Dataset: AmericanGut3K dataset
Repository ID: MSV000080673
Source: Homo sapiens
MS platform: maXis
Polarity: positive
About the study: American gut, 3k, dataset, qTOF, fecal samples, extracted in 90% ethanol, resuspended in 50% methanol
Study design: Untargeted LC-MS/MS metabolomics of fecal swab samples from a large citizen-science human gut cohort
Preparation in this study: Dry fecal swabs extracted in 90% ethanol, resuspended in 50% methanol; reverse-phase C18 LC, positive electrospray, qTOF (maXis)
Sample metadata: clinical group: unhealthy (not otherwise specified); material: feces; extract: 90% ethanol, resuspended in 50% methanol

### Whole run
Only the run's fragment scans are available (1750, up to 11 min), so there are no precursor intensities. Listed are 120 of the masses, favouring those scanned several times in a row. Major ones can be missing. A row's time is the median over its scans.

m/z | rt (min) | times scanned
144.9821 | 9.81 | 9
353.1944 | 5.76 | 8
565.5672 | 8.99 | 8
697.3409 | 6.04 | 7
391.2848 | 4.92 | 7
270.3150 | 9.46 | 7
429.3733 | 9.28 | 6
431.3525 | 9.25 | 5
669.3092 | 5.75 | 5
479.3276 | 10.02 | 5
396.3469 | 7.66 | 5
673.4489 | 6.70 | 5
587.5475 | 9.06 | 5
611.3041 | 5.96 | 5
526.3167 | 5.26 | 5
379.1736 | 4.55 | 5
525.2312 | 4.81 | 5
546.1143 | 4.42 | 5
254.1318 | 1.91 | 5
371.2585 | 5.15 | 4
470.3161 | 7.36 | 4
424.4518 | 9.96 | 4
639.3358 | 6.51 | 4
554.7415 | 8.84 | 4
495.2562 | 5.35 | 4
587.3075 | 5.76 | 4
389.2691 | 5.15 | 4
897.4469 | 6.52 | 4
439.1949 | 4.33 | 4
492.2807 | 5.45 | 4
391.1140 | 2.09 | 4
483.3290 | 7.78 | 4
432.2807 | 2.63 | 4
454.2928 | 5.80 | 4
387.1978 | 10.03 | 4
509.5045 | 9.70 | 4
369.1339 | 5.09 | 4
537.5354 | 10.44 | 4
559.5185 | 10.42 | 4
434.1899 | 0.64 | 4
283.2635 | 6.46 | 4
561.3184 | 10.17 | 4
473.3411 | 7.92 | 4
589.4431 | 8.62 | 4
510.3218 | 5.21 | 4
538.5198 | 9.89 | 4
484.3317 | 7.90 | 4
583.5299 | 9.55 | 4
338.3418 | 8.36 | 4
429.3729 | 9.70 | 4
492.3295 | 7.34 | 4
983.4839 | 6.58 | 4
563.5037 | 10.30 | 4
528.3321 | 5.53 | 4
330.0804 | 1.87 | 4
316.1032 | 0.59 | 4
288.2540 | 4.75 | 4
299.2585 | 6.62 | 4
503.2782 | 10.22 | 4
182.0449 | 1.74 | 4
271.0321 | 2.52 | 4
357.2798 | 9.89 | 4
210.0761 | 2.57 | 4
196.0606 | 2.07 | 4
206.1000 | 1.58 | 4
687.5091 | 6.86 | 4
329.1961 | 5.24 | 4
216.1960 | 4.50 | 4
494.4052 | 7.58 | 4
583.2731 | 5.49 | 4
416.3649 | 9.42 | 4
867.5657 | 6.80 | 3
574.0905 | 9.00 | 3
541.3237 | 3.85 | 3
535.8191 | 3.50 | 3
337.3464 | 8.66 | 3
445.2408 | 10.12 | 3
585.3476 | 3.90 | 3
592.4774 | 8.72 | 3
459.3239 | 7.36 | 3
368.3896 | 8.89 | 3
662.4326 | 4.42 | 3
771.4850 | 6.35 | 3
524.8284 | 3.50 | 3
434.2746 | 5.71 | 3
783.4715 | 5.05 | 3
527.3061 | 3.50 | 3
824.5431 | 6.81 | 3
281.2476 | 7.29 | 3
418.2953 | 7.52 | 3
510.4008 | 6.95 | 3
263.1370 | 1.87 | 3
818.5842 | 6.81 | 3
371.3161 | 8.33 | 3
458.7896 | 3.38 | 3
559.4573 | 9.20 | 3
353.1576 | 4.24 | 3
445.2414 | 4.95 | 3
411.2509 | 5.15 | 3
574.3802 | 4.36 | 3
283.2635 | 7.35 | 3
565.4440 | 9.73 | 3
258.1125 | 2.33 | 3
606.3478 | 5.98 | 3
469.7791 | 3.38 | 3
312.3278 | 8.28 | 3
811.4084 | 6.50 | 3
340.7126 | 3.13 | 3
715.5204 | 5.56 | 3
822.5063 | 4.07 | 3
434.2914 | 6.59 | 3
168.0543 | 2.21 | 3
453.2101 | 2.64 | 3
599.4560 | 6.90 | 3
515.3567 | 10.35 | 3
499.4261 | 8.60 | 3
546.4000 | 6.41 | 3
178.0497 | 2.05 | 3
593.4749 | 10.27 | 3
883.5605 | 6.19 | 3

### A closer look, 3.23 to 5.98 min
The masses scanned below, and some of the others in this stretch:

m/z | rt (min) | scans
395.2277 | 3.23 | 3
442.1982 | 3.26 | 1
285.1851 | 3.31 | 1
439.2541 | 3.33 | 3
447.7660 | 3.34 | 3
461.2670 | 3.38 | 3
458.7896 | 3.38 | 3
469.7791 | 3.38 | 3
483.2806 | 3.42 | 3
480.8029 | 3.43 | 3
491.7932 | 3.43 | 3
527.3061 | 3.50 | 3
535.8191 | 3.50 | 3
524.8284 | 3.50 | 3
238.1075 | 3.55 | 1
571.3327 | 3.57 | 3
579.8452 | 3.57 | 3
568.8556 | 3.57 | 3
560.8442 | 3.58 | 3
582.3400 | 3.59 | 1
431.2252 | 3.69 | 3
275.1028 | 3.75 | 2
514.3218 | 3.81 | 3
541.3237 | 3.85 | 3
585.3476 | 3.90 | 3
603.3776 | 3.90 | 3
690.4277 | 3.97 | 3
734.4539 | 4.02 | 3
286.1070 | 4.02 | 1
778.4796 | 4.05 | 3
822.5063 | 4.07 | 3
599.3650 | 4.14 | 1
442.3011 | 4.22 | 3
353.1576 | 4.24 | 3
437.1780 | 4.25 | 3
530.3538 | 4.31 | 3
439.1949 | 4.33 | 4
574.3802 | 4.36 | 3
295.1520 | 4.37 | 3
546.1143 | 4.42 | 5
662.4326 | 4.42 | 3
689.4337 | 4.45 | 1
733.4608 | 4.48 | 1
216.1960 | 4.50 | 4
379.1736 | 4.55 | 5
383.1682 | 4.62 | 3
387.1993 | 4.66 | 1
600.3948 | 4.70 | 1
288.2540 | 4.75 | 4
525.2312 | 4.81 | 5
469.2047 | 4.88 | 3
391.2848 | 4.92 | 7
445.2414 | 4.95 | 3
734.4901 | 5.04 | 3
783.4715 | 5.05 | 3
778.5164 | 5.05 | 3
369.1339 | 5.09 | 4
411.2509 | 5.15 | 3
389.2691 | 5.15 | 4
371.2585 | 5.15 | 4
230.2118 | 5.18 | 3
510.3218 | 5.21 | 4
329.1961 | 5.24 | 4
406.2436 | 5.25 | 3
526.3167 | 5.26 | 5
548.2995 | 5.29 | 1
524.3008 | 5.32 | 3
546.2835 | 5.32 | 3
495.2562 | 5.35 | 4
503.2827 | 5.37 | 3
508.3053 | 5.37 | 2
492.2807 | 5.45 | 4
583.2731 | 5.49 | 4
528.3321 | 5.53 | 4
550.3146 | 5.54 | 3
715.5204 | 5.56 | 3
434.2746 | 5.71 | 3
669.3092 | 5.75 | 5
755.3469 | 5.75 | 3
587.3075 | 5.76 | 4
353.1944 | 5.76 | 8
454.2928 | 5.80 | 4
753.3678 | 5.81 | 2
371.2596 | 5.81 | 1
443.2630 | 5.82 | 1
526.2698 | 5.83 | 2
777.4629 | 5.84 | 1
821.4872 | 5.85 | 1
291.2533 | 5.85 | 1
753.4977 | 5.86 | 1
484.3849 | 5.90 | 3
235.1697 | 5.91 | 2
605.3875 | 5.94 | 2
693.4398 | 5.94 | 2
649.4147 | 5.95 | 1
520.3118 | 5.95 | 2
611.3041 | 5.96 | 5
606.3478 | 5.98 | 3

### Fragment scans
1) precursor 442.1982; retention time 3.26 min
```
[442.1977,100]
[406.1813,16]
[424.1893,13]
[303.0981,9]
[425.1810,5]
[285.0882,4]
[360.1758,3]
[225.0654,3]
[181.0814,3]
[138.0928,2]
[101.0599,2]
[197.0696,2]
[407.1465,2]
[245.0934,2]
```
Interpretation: Ion formula probably C23H28N3O6+. This scan alone may not settle the call.

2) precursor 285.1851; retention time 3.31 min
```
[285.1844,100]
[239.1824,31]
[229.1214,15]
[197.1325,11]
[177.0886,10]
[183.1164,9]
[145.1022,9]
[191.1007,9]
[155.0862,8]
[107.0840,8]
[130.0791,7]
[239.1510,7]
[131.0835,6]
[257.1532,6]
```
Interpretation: Ion C19H25O2+, likely [M+H]+ of C19H24O2; structure open.

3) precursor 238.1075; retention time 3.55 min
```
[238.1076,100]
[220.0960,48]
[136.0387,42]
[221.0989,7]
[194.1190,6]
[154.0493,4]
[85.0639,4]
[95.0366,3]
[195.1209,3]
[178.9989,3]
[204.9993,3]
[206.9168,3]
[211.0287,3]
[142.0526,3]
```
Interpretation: Ion formula probably C12H16NO4+. The call may need more than this one scan.
Fragment ions:
  85.0639 C5H9O+
  136.0387 C7H6NO2+
  154.0493 C7H8NO3+ (C5H8O lost)
  220.0960 C12H14NO3+ (H2O lost)
  238.1076 precursor
Candidates for C12H15NO4 [M+H]+, with the chance of each:
  2-hydroxy-5-(pentanoylamino)benzoic acid, CCCCC(=O)Nc1ccc(O)c(C(=O)O)c1 (in silico): 0.10
  not listed: 0.90

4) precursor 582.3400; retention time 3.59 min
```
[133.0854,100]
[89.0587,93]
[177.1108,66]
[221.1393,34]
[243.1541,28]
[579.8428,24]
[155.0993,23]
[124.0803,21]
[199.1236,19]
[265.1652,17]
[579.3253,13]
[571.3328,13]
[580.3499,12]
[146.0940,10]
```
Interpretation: Small ions: 89.0587 C4H9O2+. No confident formula. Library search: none.

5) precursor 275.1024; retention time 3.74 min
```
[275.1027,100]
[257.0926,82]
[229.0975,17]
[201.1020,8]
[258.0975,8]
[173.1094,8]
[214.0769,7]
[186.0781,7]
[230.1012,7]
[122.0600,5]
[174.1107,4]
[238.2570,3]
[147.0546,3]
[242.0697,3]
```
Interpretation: Ion C14H15N2O4+, likely [M+H]+ of C14H14N2O4; structure open.
Fragment ions:
  122.0600 C7H8NO+
  201.1020 C12H13N2O+ (C2H2O3 lost)
  229.0975 C13H13N2O2+ (CH2O2 lost)
  257.0926 C14H13N2O3+ (H2O lost)
  275.1027 precursor
Candidates for C14H14N2O4 [M+H]+, with the chance of each:
  CC(=O)c1[nH]c2c(c1CO)C(=O)C(N1CC1)=C(C)C2=O: 0.06
  Cn1c(C=CCO)c(O)c2c1C(=O)C=C(N1CC1)C2=O: 0.06
  not listed: 0.88

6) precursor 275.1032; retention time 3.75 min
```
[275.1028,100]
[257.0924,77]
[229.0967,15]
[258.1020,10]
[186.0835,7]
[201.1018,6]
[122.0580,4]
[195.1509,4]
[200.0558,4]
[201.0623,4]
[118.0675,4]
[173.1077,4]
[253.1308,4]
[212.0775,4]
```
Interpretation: Ion formula probably C14H15N2O4+.
Fragment ions:
  173.1077 C11H13N2+
  201.1018 C12H13N2O+ (C2H2O3 lost)
  229.0967 C13H13N2O2+ (CH2O2 lost)
  257.0924 C14H13N2O3+ (H2O lost)
  275.1028 precursor

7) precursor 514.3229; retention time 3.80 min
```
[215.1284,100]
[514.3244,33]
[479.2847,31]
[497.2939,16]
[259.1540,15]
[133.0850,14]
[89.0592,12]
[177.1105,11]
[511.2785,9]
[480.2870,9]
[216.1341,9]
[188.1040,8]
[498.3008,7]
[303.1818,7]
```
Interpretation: Ion C23H48NO11+, likely [M+NH4]+ of C23H44O11; structure open.
Fragment ions:
  89.0592 C4H9O2+
  133.0850 C6H13O3+
  215.1284 C11H19O4+
  259.1540 C13H23O5+
  479.2847 C23H43O10+ (H2O + NH3 lost)
  497.2939 C23H45O11+ (NH3 lost)
  514.3244 precursor
Candidates for C23H44O11 [M+NH4]+, with the chance of each:
  O=C(O)CCCCCCCC(=O)OCCOCCOCCOCCOCCOCCOCCO (in silico): 0.20
  not listed: 0.80

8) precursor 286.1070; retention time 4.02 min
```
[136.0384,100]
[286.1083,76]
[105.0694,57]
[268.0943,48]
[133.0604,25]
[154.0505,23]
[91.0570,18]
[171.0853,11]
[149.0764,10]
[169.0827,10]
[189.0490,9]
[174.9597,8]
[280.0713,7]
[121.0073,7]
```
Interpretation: Ion C16H16NO4+, likely [M+H]+ of C16H15NO4; structure open. This scan alone may not settle the call.
Fragment ions:
  105.0694 C8H9+
  136.0384 C7H6NO2+
  154.0505 C7H8NO3+
  286.1083 precursor

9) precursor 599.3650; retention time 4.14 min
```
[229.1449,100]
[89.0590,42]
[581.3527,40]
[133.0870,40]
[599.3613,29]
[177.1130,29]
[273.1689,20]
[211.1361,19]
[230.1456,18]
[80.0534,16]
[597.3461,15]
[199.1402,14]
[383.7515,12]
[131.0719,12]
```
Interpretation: Ion formula probably C28H55O13+. This scan alone may not settle the call.

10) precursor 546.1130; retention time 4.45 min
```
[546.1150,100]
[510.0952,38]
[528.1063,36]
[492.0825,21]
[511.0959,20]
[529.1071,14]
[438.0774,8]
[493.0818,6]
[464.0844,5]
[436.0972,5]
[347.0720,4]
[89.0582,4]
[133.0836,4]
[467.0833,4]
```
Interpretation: Ion C27H20N3O10+, likely [M+H]+ of C27H19N3O10; structure open.
Fragment ions:
  492.0825 C27H14N3O7+ (3 H2O lost)
  510.0952 C27H16N3O8+ (2 H2O lost)
  528.1063 C27H18N3O9+ (H2O lost)
  546.1150 precursor
Candidates for C27H19N3O10 [M+H]+, with the chance of each:
  O=C(O)c1cc(N=C2C=C(Nc3ccc(O)c(C(=O)O)c3)C(=Nc3ccc(O)c(C(=O)O)c3)C=C2O)ccc1O: 0.16
  not listed: 0.84

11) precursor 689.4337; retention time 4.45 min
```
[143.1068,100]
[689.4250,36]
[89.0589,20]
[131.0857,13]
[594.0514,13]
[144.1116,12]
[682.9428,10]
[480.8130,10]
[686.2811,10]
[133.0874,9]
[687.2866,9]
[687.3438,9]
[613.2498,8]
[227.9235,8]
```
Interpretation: Ion formula probably C32H65O15+. Another ion of the same compound would help confirm this.
Fragment ions:
  89.0589 C4H9O2+
  131.0857 C10H11+
  143.1068 C8H15O2+
  689.4250 precursor

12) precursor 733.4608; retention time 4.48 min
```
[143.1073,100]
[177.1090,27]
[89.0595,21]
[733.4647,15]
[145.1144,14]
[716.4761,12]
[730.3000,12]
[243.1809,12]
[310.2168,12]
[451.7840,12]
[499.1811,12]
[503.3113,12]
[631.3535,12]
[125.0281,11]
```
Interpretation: Small ions: 143.1073 C8H15O2+, 89.0595 C4H9O2+. No confident formula. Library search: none.

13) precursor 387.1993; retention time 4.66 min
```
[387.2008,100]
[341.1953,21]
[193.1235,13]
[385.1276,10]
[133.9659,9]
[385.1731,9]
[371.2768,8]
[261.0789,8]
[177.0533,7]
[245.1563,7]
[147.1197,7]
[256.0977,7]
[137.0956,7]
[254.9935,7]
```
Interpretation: Mass differences fit CH2O2 to 341.1953. No confident formula. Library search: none.

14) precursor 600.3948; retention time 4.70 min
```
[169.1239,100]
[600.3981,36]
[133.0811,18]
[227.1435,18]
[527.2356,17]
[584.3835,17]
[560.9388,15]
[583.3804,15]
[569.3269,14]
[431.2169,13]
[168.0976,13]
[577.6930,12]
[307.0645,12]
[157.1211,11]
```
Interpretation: No confident formula. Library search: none.

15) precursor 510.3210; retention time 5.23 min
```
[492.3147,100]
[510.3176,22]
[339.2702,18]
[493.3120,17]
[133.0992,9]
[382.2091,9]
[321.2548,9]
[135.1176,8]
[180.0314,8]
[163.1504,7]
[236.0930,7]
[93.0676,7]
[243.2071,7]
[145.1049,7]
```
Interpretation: Ion formula probably C31H44NO5+.

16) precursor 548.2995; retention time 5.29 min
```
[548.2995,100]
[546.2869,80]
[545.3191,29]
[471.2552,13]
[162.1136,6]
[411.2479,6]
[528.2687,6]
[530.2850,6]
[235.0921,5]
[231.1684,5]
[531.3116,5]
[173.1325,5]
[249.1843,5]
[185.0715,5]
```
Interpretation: Ion formula probably C31H43NNaO6+. Another ion of the same compound would help confirm this.

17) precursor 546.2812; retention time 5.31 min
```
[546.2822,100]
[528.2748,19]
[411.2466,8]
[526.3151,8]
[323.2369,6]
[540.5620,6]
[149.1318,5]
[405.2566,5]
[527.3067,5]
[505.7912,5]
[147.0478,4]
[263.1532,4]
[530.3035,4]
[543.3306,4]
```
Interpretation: Small ions: 149.1318 C11H17+. No confident formula. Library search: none.

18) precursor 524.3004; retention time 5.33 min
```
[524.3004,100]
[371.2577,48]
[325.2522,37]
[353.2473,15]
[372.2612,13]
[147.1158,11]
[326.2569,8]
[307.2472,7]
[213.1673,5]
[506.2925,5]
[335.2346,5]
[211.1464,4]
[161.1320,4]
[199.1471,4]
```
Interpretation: Small ions: 161.1320 C12H17+. No confident formula. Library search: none.

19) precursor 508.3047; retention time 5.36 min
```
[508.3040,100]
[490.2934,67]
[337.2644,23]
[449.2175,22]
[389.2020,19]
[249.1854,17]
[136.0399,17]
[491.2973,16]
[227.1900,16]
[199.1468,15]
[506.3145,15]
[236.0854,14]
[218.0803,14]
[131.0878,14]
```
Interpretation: Ion formula probably C31H42NO5+. Another ion of the same compound would help confirm this.
Fragment ions:
  136.0399 C7H6NO2+
  199.1468 C15H19+
  218.0803 C12H12NO3+
  249.1854 C16H25O2+
  490.2934 C31H40NO4+ (H2O lost)
  508.3040 precursor

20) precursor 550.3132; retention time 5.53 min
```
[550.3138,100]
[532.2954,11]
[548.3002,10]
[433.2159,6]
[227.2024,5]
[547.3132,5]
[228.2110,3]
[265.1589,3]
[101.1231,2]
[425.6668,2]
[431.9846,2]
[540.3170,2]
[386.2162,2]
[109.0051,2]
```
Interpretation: The ion is C31H45NNaO6+. Another ion of the same compound would help confirm this.

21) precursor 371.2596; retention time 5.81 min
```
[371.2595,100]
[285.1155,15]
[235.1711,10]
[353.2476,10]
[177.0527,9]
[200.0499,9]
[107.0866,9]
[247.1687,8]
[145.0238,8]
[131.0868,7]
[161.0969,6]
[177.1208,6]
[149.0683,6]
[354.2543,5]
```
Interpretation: The ion is C24H35O3+. This scan alone may not settle the call.

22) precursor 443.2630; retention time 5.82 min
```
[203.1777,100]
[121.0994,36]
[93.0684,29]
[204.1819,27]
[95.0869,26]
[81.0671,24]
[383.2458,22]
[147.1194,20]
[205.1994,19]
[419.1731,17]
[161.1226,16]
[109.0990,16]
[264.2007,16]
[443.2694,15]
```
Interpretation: Ion formula probably C23H39O8+. This scan alone may not settle the call. Much of the strong signal is not assigned to this ion.

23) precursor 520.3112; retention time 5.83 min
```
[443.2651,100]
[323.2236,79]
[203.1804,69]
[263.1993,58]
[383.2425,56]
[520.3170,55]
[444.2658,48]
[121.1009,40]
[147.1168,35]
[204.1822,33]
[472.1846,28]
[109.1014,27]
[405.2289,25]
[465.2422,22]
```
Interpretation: Small ions: 147.1168 C11H15+, 121.1009 C9H13+, 109.1014 C8H13+. No confident formula. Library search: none.

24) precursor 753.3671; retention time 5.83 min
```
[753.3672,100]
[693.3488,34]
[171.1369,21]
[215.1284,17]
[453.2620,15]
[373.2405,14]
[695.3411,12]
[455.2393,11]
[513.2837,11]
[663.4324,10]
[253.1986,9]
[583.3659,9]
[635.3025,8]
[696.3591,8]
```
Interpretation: Ion formula probably C36H58NaO15+. This scan alone may not settle the call.
Fragment ions:
  171.1369 C10H19O2+
  215.1284 C11H19O4+
  453.2620 C26H38NaO5+
  455.2393 C25H36NaO6+
  513.2837 C28H42NaO7+
  753.3672 precursor

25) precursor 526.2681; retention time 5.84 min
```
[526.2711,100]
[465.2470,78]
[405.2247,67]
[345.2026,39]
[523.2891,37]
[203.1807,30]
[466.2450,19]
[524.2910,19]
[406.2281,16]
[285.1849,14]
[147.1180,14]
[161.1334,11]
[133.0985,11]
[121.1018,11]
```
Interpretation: Mass differences fit C2H4O2 to 466.2450. Small ions: 121.1018 C9H13+. No confident formula. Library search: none.

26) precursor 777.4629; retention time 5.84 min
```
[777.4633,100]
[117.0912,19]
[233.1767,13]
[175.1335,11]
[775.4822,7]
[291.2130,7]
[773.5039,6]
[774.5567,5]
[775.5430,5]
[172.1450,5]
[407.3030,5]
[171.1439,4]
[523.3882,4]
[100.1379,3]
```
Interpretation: Ion formula probably C37H70NaO15+. Another ion of the same compound would help confirm this.

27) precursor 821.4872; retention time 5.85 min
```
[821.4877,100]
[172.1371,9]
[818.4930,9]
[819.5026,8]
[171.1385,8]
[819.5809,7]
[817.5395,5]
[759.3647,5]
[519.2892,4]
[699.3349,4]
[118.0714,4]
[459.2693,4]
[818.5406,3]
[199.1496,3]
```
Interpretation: Ion formula probably C39H74NaO16+. Another ion of the same compound would help confirm this.

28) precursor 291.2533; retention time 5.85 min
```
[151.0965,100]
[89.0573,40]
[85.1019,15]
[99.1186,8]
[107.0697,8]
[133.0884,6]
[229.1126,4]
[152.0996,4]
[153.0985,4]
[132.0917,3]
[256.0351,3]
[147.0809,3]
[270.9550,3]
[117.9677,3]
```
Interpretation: Ion C16H35O4+, likely [M+H]+ of C16H34O4; structure open. This scan alone may not settle the call.
Fragment ions:
  85.1019 C6H13+
  107.0697 C4H11O3+
  151.0965 C6H15O4+
Candidates for C16H34O4 [M+H]+, with the chance of each:
  2-[2-(2-decoxyethoxy)ethoxy]ethanol, CCCCCCCCCCOCCOCCOCCO: 0.24
  not listed: 0.76

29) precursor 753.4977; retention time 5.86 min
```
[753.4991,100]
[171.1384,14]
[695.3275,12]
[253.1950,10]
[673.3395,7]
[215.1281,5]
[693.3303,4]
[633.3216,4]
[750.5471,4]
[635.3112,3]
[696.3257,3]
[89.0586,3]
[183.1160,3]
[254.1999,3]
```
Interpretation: Ion formula probably C36H74NaO14+. Another ion of the same compound would help confirm this.

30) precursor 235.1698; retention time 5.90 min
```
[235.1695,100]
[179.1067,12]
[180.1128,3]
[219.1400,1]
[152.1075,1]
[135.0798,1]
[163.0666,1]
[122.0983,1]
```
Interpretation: Ion C15H23O2+, likely [M+H]+ of C15H22O2; structure open. This scan alone may not settle the call.
Fragment ions:
  135.0798 C9H11O+
  179.1067 C11H15O2+ (C4H8 lost)
  235.1695 precursor

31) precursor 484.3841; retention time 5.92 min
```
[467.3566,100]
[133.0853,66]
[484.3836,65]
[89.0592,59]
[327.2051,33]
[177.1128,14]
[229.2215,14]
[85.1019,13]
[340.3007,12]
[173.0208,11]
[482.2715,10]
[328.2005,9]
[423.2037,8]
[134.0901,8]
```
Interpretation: Ion formula probably C24H54NO8+. This scan alone may not settle the call.
Fragment ions:
  85.1019 C6H13+
  89.0592 C4H9O2+
  133.0853 C6H13O3+
  177.1128 C8H17O4+
  467.3566 C24H51O8+ (NH3 lost)
  484.3836 precursor
Candidates for C24H50O8 [M+NH4]+, with the chance of each:
  CCCCCCCCCCOCCOCCOCCOCCOCCOCCOCCO: 0.24
  not listed: 0.76

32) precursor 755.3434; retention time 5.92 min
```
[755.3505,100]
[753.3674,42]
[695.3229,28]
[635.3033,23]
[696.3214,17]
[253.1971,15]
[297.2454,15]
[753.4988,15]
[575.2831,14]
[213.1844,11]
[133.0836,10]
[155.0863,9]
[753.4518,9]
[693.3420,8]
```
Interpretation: Ion formula probably C35H56NaO16+. Another ion of the same compound would help confirm this.
Fragment ions:
  155.0863 C12H11+
  213.1844 C13H25O2+
  575.2831 C29H44NaO10+
  693.3420 C34H54NaO13+ (CH2O3 lost)
  695.3229 C33H52NaO14+ (C2H4O2 lost)
  755.3505 precursor

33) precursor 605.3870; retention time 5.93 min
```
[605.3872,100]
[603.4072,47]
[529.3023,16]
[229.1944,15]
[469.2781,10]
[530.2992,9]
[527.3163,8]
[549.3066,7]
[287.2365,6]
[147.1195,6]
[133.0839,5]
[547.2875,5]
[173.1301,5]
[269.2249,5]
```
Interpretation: The ion is C29H58NaO11+. Another ion of the same compound would help confirm this.

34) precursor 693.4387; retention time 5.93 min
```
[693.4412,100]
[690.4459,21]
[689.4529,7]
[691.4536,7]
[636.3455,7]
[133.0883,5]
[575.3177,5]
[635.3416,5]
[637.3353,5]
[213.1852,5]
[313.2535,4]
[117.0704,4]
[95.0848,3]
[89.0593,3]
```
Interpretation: Small ions: 117.0704 C9H9+, 95.0848 C7H11+, 89.0593 C4H9O2+. No confident formula. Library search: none.

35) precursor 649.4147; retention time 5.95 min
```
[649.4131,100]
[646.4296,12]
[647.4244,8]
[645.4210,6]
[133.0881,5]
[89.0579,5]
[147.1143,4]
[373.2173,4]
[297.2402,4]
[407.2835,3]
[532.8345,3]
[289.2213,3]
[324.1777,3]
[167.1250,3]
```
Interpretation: The ion is C31H62NaO12+. Another ion of the same compound would help confirm this.

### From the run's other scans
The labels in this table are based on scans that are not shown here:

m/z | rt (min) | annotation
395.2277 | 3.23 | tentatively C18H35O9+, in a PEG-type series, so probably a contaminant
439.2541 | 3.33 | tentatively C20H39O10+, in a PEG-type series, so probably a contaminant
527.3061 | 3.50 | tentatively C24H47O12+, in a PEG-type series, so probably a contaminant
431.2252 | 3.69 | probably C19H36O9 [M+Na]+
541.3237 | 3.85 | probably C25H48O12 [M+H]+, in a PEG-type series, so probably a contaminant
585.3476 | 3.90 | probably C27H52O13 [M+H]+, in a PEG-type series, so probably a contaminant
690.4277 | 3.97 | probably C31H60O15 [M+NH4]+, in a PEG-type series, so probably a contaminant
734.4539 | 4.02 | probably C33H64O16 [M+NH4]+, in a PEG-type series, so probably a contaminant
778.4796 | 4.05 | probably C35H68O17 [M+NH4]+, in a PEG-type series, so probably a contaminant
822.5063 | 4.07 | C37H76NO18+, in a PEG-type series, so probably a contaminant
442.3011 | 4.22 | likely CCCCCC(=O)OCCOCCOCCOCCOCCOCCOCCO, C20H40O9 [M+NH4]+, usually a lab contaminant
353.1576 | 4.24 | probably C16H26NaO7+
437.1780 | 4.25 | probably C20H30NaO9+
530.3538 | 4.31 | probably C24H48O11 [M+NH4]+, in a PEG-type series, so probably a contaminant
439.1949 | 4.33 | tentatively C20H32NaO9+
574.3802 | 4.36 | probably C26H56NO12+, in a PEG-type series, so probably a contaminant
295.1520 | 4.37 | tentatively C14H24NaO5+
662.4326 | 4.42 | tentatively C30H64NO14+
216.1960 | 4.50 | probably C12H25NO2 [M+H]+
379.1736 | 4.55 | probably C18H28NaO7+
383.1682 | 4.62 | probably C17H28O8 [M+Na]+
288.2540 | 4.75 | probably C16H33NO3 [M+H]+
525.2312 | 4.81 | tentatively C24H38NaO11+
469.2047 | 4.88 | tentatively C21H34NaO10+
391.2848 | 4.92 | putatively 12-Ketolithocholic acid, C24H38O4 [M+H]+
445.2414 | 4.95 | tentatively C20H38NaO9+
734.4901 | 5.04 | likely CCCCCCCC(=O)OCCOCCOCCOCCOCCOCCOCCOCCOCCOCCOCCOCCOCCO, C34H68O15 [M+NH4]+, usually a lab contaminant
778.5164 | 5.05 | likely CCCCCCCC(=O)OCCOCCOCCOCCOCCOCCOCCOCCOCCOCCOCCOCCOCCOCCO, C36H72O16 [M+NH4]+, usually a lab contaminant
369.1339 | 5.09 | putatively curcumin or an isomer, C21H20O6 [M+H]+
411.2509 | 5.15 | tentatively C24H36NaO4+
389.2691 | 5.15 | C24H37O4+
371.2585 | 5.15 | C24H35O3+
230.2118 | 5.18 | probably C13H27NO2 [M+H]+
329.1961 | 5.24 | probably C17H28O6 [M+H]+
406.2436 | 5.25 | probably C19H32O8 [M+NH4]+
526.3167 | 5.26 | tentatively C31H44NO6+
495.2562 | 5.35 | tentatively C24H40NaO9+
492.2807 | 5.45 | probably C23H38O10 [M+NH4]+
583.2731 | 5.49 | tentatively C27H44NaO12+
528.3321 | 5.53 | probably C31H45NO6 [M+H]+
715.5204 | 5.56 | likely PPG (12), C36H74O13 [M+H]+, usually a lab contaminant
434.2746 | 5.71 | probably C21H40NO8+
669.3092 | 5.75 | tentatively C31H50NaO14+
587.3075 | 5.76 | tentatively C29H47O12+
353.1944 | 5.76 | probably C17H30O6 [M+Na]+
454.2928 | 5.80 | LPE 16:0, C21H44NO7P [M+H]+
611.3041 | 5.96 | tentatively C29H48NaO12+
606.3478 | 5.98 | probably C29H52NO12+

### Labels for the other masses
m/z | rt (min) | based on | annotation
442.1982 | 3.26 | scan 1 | tentatively C23H28N3O6+
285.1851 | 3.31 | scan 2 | probably C19H24O2 [M+H]+
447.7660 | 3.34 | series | probably a PEG-type polymer or detergent, in a series with steps of C2H4O
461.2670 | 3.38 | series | probably a PEG-type polymer or detergent, in a series with steps of C2H4O
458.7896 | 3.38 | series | probably a PEG-type polymer or detergent, in a series with steps of C2H4O
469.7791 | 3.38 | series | probably a PEG-type polymer or detergent, in a series with steps of C2H4O
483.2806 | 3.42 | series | probably a PEG-type polymer or detergent, in a series with steps of C2H4O
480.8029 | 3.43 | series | probably a PEG-type polymer or detergent, in a series with steps of C2H4O
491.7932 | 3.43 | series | probably a PEG-type polymer or detergent, in a series with steps of C2H4O
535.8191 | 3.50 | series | probably a PEG-type polymer or detergent, in a series with steps of C2H4O
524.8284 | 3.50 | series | probably a PEG-type polymer or detergent, in a series with steps of C2H4O
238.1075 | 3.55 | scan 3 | tentatively C12H16NO4+
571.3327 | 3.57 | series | probably a PEG-type polymer or detergent, in a series with steps of C2H4O
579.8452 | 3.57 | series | probably a PEG-type polymer or detergent, in a series with steps of C2H4O
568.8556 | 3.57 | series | probably a PEG-type polymer or detergent, in a series with steps of C2H4O
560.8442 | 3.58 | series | probably a PEG-type polymer or detergent, in a series with steps of C2H4O
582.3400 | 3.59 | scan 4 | unassigned
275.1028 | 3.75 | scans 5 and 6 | probably C14H14N2O4 [M+H]+
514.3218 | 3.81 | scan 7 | probably C23H44O11 [M+NH4]+
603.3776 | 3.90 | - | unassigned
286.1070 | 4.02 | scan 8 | probably C16H15NO4 [M+H]+
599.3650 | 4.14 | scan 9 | tentatively C28H55O13+
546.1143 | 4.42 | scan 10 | probably C27H19N3O10 [M+H]+
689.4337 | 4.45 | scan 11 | tentatively C32H65O15+, in a PEG-type series, so probably a contaminant
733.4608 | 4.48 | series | probably a PEG-type polymer or detergent, in a series with steps of C2H4O
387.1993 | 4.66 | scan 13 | unassigned
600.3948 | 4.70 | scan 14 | unassigned
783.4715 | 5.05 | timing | probably [M+Na]+ of the molecule that gives 778.5164 (C36H72O16), usually a lab contaminant
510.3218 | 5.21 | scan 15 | tentatively C31H44NO5+
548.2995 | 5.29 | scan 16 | tentatively C31H43NNaO6+
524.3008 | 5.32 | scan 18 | unassigned
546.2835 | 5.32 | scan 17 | unassigned
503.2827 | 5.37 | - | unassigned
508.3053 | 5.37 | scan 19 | tentatively C31H42NO5+
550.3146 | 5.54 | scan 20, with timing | probably [M+Na]+ of the molecule that gives 528.3321 (C31H45NO6)
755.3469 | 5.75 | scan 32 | tentatively C35H56NaO16+
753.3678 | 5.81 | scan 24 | tentatively C36H58NaO15+
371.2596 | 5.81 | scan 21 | probably C24H35O3+
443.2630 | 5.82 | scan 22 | tentatively C23H39O8+ (the spectrum may be mixed)
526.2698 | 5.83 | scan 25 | unassigned
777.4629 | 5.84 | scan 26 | tentatively C37H70NaO15+
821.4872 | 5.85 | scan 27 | tentatively C39H74NaO16+
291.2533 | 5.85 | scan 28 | probably C16H34O4 [M+H]+
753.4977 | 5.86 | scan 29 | tentatively C36H74NaO14+
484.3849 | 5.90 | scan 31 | tentatively C24H54NO8+
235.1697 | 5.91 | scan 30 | probably C15H22O2 [M+H]+
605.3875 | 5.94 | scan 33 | probably C29H58NaO11+
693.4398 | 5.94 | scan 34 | unassigned
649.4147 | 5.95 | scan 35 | probably C31H62NaO12+
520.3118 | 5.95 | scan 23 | unassigned

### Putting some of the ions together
- At 5.05 min, 2 masses probably come from one molecule, likely CCCCCCCC(=O)OCCOCCOCCOCCOCCOCCOCCOCCOCCOCCOCCOCCOCCOCCO (C36H72O16), usually a lab contaminant: 778.5164 [M+NH4]+ and 783.4715 [M+Na]+.
- At 5.53 min, 2 masses probably come from one molecule, C31H45NO6: 528.3321 [M+H]+ and 550.3146 [M+Na]+.